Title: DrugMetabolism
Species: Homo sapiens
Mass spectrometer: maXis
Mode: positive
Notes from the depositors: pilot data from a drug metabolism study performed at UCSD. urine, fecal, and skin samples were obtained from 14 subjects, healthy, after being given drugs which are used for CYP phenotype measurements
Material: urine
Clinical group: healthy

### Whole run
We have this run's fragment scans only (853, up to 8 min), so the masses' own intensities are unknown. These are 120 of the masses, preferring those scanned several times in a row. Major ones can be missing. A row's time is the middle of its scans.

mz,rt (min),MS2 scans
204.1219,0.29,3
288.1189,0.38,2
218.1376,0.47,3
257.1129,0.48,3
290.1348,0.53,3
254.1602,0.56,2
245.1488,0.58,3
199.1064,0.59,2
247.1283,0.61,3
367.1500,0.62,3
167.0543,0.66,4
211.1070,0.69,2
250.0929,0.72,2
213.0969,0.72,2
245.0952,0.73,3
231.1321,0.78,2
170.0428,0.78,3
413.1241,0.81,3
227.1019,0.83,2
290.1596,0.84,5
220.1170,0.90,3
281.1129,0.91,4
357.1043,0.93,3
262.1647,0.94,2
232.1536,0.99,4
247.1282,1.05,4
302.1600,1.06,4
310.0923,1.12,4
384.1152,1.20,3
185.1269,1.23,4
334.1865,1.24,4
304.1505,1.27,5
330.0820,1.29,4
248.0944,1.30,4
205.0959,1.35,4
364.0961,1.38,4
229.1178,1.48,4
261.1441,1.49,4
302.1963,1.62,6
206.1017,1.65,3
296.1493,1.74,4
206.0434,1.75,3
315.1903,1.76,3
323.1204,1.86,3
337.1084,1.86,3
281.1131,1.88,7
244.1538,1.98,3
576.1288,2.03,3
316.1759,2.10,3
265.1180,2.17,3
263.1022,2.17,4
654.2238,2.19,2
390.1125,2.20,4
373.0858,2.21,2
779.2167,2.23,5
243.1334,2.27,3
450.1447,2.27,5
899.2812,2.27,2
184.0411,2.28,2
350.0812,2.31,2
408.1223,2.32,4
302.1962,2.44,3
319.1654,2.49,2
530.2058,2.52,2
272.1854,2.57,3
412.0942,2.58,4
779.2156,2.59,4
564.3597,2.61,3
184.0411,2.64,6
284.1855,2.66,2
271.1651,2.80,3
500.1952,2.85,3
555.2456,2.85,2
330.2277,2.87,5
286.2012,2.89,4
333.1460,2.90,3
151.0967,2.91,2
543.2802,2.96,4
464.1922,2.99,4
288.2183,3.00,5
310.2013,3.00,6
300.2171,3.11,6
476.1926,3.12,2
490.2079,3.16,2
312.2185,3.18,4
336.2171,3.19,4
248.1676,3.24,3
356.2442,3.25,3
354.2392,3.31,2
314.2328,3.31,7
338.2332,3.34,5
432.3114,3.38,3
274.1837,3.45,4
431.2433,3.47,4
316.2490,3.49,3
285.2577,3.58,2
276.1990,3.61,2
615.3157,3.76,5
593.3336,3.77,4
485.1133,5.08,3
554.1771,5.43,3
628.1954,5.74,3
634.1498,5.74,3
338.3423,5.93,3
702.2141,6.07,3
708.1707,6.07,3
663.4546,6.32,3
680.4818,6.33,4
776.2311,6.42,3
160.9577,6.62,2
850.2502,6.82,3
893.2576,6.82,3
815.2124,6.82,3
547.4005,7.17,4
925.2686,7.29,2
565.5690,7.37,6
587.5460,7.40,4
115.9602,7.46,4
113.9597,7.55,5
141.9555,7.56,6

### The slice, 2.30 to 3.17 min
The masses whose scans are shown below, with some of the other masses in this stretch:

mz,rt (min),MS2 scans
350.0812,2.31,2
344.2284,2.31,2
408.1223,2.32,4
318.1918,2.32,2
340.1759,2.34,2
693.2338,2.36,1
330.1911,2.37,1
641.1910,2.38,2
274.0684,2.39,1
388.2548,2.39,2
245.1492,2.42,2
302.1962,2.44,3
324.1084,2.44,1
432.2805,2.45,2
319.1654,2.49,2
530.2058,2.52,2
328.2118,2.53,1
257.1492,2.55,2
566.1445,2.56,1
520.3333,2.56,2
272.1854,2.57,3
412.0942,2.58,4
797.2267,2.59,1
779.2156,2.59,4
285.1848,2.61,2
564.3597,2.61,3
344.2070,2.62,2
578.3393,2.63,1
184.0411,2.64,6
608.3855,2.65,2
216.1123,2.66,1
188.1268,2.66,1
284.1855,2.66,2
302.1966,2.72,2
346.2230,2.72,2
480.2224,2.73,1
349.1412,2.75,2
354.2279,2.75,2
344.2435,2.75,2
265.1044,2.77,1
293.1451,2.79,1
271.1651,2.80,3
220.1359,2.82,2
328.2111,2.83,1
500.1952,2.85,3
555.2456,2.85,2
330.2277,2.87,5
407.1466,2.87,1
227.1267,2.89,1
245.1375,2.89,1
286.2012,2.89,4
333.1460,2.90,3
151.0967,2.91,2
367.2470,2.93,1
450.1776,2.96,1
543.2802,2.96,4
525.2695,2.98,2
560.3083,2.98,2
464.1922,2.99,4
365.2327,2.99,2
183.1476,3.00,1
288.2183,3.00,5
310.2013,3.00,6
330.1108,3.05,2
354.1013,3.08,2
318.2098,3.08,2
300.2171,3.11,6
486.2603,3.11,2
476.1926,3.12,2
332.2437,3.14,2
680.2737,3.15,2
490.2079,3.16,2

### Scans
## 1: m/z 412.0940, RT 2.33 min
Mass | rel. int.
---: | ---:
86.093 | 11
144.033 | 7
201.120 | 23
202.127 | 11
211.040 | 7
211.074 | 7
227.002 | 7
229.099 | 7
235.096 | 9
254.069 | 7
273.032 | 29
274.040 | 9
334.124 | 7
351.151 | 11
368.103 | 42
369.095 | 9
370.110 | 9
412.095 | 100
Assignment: [M+Na]+ of C18H19N3O5S; a weak lead is cefprozil, CC=CC1=C(C(=O)O)N2C(=O)C(NC(=O)C(N)c3ccc(O)cc3)C2SC1 or something close to it. Another ion of the same compound would help confirm this.
Peaks: m/z 412.095 precursor; m/z 368.103 C17H19N3NaO3S+ (loss of CO2); m/z 235.096 C13H15O4+

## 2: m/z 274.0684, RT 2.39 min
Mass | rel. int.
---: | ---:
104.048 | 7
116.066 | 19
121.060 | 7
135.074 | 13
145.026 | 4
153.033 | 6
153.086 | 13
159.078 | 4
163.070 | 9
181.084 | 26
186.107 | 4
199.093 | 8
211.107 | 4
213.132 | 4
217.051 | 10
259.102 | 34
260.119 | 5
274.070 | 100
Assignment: The ion is C12H13NNaO5+. Another ion of the same compound would help confirm this.

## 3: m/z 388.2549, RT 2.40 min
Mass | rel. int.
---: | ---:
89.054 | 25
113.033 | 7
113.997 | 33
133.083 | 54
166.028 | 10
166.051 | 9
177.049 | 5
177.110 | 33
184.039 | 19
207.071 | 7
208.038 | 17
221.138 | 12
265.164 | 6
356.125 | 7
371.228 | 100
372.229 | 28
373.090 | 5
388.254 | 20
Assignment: Tentative composition C16H38NO9+. Another ion of the same compound would help confirm this.

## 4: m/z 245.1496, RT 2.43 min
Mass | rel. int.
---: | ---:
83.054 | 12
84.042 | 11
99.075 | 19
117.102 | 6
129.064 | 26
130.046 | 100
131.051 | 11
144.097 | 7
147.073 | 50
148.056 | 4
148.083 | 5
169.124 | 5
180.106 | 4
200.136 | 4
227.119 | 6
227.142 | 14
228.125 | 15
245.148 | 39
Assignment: The ion is C11H21N2O4+. Much of the strong signal is not assigned to this ion.

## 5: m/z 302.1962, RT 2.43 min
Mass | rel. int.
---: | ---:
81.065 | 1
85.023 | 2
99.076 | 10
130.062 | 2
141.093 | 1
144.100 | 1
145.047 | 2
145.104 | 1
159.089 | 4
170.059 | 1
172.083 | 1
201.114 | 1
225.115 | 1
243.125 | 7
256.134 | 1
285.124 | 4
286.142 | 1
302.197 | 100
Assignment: The ion is C15H28NO5+. A better scan would help confirm this.

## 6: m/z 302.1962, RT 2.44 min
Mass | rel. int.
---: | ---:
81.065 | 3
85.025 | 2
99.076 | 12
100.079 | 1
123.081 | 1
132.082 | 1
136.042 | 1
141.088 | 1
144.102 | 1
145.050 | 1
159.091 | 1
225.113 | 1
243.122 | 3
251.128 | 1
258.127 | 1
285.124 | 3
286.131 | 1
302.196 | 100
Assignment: The ion is C15H28NO5+. A better scan would help confirm this.

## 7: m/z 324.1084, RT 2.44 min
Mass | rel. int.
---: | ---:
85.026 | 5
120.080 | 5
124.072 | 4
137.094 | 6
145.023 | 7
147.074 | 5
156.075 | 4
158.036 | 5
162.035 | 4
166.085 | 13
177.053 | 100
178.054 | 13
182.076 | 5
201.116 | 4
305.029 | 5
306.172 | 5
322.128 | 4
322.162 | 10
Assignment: C15H18NO7+; most likely C15H17NO7 as [M+H]+. No structure assigned. A better scan would help confirm this.
Chance of each structure for C15H17NO7 [M+H]+: COc1cc(C=CC(=O)NC(CCC(=O)O)C(=O)O)ccc1O: 0.42; other: 0.58
Peaks: m/z 177.053 C10H9O3+; m/z 166.085 C9H12NO2+; m/z 137.094 C9H13O+; m/z 120.080 C8H10N+

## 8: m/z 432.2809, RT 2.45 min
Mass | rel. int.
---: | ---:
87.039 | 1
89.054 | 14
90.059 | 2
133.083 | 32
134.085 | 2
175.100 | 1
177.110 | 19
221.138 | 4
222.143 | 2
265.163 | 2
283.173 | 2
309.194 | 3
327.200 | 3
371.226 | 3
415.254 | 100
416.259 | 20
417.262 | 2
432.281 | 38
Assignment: Likely Nonaethylene glycol, OCCOCCOCCOCCOCCOCCOCCOCCOCCO (C18H38O10, [M+NH4]+). Class: Organooxygen compounds.
Chance of each structure for C18H38O10 [M+NH4]+: Nonaethylene glycol, OCCOCCOCCOCCOCCOCCOCCOCCOCCO: 0.86; other: 0.14
Peaks: m/z 432.281 precursor; m/z 415.254 C18H39O10+ (loss of NH3); m/z 177.110 C8H17O4+ (piece *CCOCCOCCOCCO)

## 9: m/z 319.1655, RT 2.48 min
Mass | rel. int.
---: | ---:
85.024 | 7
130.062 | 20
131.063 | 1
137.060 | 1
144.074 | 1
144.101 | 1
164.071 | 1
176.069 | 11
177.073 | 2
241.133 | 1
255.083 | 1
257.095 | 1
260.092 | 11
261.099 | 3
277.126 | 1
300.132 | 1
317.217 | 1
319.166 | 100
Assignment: Tentatively C[N+](C)(C)CC(CC(=O)[O-])OC(=O)Cc1c[nH]c2ccccc12 (C17H22N2O4, [M+H]+). Class: Indoles and derivatives.
Chance of each structure for C17H22N2O4 [M+H]+: C[N+](C)(C)CC(CC(=O)[O-])OC(=O)Cc1c[nH]c2ccccc12: 0.61; other: 0.39
Peaks: m/z 319.166 precursor; m/z 260.092 C14H14NO4+ (loss of C3H9N); m/z 176.069 C10H10NO2+; m/z 144.101 C7H14NO2+

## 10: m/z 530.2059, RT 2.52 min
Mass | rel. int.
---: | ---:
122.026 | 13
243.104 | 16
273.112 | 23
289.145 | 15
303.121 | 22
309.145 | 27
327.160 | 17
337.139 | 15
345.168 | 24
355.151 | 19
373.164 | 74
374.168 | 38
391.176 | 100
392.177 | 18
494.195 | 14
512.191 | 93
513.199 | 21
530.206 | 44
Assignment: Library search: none. Formula candidates: C31H33NO5P+ 0.83. The first would be C31H32NO5P as [M+H]+. Losses from the precursor: H2O to 512.191.

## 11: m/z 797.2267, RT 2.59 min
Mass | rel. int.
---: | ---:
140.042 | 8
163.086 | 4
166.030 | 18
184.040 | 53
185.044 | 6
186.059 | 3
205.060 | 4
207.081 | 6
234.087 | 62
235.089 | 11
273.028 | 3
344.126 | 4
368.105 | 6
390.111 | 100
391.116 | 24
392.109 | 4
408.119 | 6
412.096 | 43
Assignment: Tentative composition C36H41N6O11S2+. Another ion of the same compound would help confirm this.
Peaks: m/z 234.087 C11H12N3O3+; m/z 163.086 C9H11N2O+

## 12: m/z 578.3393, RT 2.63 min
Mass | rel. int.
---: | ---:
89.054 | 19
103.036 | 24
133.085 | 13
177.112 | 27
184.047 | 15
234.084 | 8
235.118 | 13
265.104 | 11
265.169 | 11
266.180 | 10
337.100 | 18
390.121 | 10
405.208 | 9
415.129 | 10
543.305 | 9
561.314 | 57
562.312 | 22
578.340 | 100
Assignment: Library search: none. Formula candidates: C30H48N3O8+ 0.15. Losses from the precursor: NH3 to 561.314.

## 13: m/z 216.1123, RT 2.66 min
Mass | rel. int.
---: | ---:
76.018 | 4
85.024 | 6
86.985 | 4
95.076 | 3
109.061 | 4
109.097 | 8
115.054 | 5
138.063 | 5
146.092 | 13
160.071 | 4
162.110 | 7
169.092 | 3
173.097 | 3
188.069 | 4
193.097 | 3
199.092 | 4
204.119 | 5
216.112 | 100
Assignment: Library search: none. No confident formula. Low-mass fragments fit 115.054 C9H7+.

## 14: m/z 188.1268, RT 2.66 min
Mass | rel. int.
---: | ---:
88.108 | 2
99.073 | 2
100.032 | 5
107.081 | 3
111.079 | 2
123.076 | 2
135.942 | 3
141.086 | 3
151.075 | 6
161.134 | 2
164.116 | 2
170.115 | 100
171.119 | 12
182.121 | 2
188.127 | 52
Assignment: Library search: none. Formula candidates: C9H18NO3+ 0.90. The first would be C9H17NO3 as [M+H]+. Losses from the precursor: H2O to 170.115.

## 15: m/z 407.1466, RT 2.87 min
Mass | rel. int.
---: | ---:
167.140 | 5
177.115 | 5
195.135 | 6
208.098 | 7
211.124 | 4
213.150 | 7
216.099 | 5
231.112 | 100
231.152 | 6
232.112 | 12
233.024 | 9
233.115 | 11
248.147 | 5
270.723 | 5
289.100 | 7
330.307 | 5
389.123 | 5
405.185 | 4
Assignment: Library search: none. Formula candidates: C16H27N2O8S+ 0.19. Losses from the precursor: C6H8O6 to 231.112.

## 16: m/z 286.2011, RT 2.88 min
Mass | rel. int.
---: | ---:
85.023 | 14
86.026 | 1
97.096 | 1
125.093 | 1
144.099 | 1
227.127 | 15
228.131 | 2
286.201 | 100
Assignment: The ion is C15H28NO4+. A better scan would help confirm this.

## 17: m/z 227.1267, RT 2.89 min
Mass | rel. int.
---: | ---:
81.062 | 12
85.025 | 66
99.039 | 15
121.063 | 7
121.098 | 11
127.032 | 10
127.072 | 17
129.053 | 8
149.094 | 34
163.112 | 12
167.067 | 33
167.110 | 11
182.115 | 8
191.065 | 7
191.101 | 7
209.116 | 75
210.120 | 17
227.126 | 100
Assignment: Tentative composition C12H19O4+.

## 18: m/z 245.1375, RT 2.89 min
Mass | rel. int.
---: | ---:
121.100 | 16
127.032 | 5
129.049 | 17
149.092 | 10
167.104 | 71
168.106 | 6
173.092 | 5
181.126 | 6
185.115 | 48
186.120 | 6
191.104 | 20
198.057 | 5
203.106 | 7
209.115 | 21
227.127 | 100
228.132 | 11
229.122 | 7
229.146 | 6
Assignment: C12H21O5+; most likely C12H20O5 as [M+H]+. No structure assigned.
Peaks: m/z 227.127 C12H19O4+ (loss of H2O); m/z 209.115 C12H17O3+ (loss of 2 H2O); m/z 191.104 C12H15O2+ (loss of 3 H2O); m/z 185.115 C10H17O3+ (loss of C2H4O2); m/z 167.104 C10H15O2+ (loss of C2H6O3); m/z 121.100 C9H13+

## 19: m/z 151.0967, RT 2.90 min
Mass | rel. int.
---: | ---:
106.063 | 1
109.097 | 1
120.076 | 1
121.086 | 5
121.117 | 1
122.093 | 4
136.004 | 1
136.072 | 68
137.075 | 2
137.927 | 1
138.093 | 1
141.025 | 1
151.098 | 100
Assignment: Tentative composition C6H15O4+. A better scan would help confirm this.
Chance of each structure for C6H14O4 [M+H]+: Triethylene glycol, OCCOCCOCCO: 0.09; 4-(hydroxymethyl)pentane-1,2,5-triol, OCC(O)CC(CO)CO: 0.03; other: 0.88
Peaks: m/z 151.098 precursor; m/z 121.086 C5H13O3+ (loss of CH2O)

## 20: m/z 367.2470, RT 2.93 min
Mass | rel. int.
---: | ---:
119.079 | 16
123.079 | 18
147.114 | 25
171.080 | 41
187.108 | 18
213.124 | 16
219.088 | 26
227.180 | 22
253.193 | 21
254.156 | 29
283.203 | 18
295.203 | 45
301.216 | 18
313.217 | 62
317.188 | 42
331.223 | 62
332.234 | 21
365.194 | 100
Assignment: Tentative composition C21H35O5+. Possibly formed in the source.

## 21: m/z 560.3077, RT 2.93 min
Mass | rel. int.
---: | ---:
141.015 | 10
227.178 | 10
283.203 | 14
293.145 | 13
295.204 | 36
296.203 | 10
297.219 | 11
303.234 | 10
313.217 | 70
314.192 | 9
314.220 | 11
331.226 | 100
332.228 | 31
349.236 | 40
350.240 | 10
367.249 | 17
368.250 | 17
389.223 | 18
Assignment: Tentative composition C27H46NO11+. Another ion of the same compound would help confirm this.
Peaks: m/z 349.236 C21H33O4+; m/z 331.226 C21H31O3+; m/z 314.192 C16H28NO5+; m/z 297.219 C21H29O+; m/z 296.203 C13H30NO6+; m/z 295.204 C21H27O+; m/z 283.203 C20H27O+; m/z 227.178 C17H23+

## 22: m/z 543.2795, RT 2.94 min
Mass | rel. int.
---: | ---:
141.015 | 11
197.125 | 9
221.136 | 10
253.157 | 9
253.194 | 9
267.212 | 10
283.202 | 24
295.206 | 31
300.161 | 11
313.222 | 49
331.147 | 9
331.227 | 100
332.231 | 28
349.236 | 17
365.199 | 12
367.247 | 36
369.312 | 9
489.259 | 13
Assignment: Tentative composition C27H43O11+.
Chance of each structure for C27H42O11 [M+H]+: Cortolone-3-glucuronide, CC12CC(OC3OC(C(=O)O)C(O)C(O)C3O)CCC1CCC1C2C(=O)CC2(C)C1CCC2(O)C(O)CO: 0.15; CC12CCC(OC3OC(C(=O)O)C(O)C(O)C3O)CC1CCC1C2C(=O)CC2(C)C1CCC2(O)C(O)CO: 0.03; other: 0.82
Peaks: m/z 367.247 C21H35O5+; m/z 349.236 C21H33O4+; m/z 331.227 C21H31O3+; m/z 295.206 C21H27O+; m/z 283.202 C20H27O+; m/z 267.212 C20H27+; m/z 253.194 C19H25+; m/z 253.157 C18H21O+; m/z 221.136 C10H21O5+

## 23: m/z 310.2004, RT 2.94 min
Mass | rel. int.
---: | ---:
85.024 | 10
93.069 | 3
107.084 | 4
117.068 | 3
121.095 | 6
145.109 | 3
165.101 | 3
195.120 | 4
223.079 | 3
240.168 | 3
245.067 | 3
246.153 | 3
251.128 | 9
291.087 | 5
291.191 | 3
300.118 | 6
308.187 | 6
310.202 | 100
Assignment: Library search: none. No confident formula. Losses from the precursor: C3H9N to 251.128. Low-mass fragments fit 121.095 C4H13N2O2+.

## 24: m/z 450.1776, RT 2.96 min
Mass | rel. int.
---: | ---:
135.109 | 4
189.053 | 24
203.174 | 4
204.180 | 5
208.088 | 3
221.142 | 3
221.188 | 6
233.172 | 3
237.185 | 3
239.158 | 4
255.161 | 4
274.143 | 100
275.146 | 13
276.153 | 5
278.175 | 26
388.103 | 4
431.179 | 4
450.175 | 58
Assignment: C22H28NO9+; most likely C22H27NO9 as [M+H]+. No structure assigned. A better scan would help confirm this.
Chance of each structure for C22H27NO9 [M+H]+: O=C(O)C1OC(Oc2cc(C=CC=CC(=O)N3CCCCC3)ccc2O)C(O)C(O)C1O: 0.14; O=C(O)C1OC(Oc2ccc(C=CC=CC(=O)N3CCCCC3)cc2O)C(O)C(O)C1O (in silico): 0.05; other: 0.81
Peaks: m/z 450.175 precursor; m/z 278.175 C16H24NO3+; m/z 274.143 C16H20NO3+; m/z 189.053 C11H9O3+

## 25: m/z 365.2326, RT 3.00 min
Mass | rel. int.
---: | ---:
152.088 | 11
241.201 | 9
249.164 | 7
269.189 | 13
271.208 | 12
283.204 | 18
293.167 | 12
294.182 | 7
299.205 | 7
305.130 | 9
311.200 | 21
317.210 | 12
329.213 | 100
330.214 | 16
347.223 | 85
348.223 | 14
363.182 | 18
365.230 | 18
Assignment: Tentatively Tetrahydrocortisone, CC12CCC(O)CC1CCC1C2C(=O)CC2(C)C1CCC2(O)C(=O)CO (C21H32O5, [M+H]+).
Chance of each structure for C21H32O5 [M+H]+: Tetrahydrocortisone, CC12CCC(O)CC1CCC1C2C(=O)CC2(C)C1CCC2(O)C(=O)CO: 0.56; 18-Hydroxy-11-dehydrotetrahydrocorticosterone, CC12CCC(O)CC1CCC1C2C(=O)CC2(CO)C(C(=O)CO)CCC12: 0.15; Tetrahydroaldosterone, CC12CCC(O)CC1CCC1C2C2CC3(C(O)O2)C(C(=O)CO)CCC13: 0.05; other: 0.24
Peaks: m/z 365.230 precursor; m/z 347.223 C21H31O4+ (loss of H2O); m/z 329.213 C21H29O3+ (loss of 2 H2O); m/z 317.210 C20H29O3+ (loss of CH4O2); m/z 311.200 C21H27O2+ (loss of 3 H2O); m/z 283.204 C20H27O+; m/z 269.189 C19H25O+; m/z 249.164 C19H21+

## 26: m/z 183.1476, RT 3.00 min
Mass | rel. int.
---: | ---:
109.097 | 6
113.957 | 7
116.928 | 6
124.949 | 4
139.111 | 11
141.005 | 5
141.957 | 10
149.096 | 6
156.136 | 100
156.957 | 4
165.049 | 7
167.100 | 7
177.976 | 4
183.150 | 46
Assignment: C10H19N2O+; most likely C10H18N2O as [M+H]+. No structure assigned. A better scan would help confirm this.
Peaks: m/z 183.150 precursor; m/z 156.136 C9H18NO+ (loss of HCN); m/z 139.111 C9H15O+ (loss of CH4N2)

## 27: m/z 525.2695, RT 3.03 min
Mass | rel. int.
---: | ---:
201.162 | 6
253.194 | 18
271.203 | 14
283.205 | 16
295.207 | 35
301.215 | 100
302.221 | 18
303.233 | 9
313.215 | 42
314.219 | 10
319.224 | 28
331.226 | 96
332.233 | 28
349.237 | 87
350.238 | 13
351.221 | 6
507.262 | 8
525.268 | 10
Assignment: C27H41O10+; most likely C27H40O10 as [M+H]+. No structure assigned. Class: Steroids and steroid derivatives.
Chance of each structure for C27H40O10 [M+H]+: CC12CC(=O)C3C(CCC4CC(O)CCC43C)C1CCC2C(=O)COC1OC(C(=O)O)C(O)C(O)C1O: 0.08; CC12CC(=O)C3C(CCC4CC(OC5OC(C(=O)O)C(O)C(O)C5O)CCC43C)C1CCC2C(=O)CO: 0.07; CC12CCC(=O)CC1CCC1C2CCC2(C)C1CCC2(O)C(=O)COC1OC(C(=O)O)C(O)C(O)C1O (in silico): 0.03; other: 0.82
Peaks: m/z 525.268 precursor; m/z 349.237 C21H33O4+; m/z 331.226 C21H31O3+; m/z 319.224 C20H31O3+; m/z 313.215 C21H29O2+; m/z 303.233 C20H31O2+; m/z 301.215 C20H29O2+; m/z 295.207 C21H27O+; m/z 283.205 C20H27O+; m/z 271.203 C19H27O+; m/z 253.194 C19H25+; m/z 201.162 C15H21+

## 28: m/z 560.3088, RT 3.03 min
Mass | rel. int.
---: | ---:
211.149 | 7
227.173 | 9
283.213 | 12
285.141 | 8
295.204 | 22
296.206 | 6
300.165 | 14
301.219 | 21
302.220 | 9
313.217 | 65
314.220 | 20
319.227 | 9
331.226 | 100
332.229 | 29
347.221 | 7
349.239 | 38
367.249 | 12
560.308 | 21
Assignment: Tentative composition C27H46NO11+. Another ion of the same compound would help confirm this.
Peaks: m/z 560.308 precursor; m/z 347.221 C21H31O4+; m/z 331.226 C21H31O3+; m/z 319.227 C20H31O3+; m/z 300.165 C11H26NO8+; m/z 295.204 C21H27O+; m/z 211.149 C16H19+

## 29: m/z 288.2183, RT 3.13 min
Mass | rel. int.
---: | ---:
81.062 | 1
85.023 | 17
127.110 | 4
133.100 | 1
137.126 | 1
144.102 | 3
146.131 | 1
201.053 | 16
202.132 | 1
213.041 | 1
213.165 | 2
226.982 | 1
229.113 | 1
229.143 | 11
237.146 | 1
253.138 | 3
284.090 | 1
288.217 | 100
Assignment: Tentative composition C15H30NO4+.

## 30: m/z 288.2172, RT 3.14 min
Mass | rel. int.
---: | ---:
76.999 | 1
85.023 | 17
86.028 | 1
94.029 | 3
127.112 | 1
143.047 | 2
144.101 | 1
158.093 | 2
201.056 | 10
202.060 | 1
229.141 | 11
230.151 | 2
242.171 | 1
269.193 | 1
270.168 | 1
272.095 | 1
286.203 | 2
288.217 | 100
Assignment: The ion is C15H30NO4+.

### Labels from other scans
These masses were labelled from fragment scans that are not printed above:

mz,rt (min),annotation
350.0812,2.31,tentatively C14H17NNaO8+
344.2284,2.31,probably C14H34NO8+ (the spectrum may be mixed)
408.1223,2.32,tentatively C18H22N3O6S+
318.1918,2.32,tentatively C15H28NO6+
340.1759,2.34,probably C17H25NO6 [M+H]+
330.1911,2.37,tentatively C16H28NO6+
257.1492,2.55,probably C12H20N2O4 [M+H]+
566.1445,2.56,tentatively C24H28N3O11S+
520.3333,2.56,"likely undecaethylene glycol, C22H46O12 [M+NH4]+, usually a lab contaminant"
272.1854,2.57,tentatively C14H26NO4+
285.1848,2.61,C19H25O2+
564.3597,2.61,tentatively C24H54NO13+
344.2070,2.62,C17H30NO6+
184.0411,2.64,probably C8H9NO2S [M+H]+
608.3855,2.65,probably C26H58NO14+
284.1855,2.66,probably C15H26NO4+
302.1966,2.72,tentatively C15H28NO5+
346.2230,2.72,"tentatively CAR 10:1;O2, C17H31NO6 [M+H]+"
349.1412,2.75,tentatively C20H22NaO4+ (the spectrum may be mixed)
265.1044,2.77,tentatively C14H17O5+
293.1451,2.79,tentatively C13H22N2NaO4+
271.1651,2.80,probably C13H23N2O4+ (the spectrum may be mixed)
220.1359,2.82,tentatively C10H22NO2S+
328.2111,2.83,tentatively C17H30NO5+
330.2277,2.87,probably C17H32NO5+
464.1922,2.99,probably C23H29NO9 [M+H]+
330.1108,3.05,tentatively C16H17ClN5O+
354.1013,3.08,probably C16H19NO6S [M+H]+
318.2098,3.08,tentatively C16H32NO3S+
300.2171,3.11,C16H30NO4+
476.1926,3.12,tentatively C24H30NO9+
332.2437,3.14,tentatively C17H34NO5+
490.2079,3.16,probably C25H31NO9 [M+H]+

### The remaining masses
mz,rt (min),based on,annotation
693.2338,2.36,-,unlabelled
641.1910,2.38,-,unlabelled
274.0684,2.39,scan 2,probably C12H13NNaO5+
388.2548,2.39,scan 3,tentatively C16H38NO9+
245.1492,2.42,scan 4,probably C11H21N2O4+ (the spectrum may be mixed)
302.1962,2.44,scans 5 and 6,probably C15H28NO5+
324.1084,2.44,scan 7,probably C15H17NO7 [M+H]+
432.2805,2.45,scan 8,"likely Nonaethylene glycol, C18H38O10 [M+NH4]+, usually a lab contaminant"
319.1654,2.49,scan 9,"tentatively C[N+](C)(C)CC(CC(=O)[O-])OC(=O)Cc1c[nH]c2ccccc12, C17H22N2O4 [M+H]+"
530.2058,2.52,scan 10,unlabelled
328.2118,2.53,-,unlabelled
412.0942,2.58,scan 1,"tentatively cefprozil or an isomer, C18H19N3O5S [M+Na]+"
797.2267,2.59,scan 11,tentatively C36H41N6O11S2+
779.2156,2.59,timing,probably [2M+H]+ of the molecule that gives 412.0942 (tentatively cefprozil or an isomer)
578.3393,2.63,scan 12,unlabelled
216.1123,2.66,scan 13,unlabelled
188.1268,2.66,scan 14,unlabelled
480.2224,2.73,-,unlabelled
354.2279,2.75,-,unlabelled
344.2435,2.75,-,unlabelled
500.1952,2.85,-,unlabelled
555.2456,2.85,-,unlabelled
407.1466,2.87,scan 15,unlabelled
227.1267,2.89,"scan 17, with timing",probably [M+H-H2O]+ of the molecule that gives 245.1375 (C12H20O5)
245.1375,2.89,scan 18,probably C12H20O5 [M+H]+
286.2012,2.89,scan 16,probably C15H28NO4+
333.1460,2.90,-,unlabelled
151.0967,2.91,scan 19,tentatively C6H15O4+
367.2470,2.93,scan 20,tentatively C21H35O5+
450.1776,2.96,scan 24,probably C22H27NO9 [M+H]+
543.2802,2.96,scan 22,tentatively C27H43O11+
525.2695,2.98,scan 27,probably C27H40O10 [M+H]+
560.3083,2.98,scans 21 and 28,tentatively C27H46NO11+
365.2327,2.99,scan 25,"tentatively Tetrahydrocortisone, C21H32O5 [M+H]+"
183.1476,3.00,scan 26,probably C10H18N2O [M+H]+
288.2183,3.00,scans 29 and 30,tentatively C15H30NO4+
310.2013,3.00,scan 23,unlabelled
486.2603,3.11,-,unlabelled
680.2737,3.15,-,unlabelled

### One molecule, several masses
- At 2.58 min, 2 masses probably come from one molecule, tentatively cefprozil or an isomer (C18H19N3O5S): 412.0942 [M+Na]+ and 779.2156 [2M+H]+.
- At 2.89 min, 2 masses probably come from one molecule, C12H20O5: 245.1375 [M+H]+ and 227.1267 [M+H-H2O]+.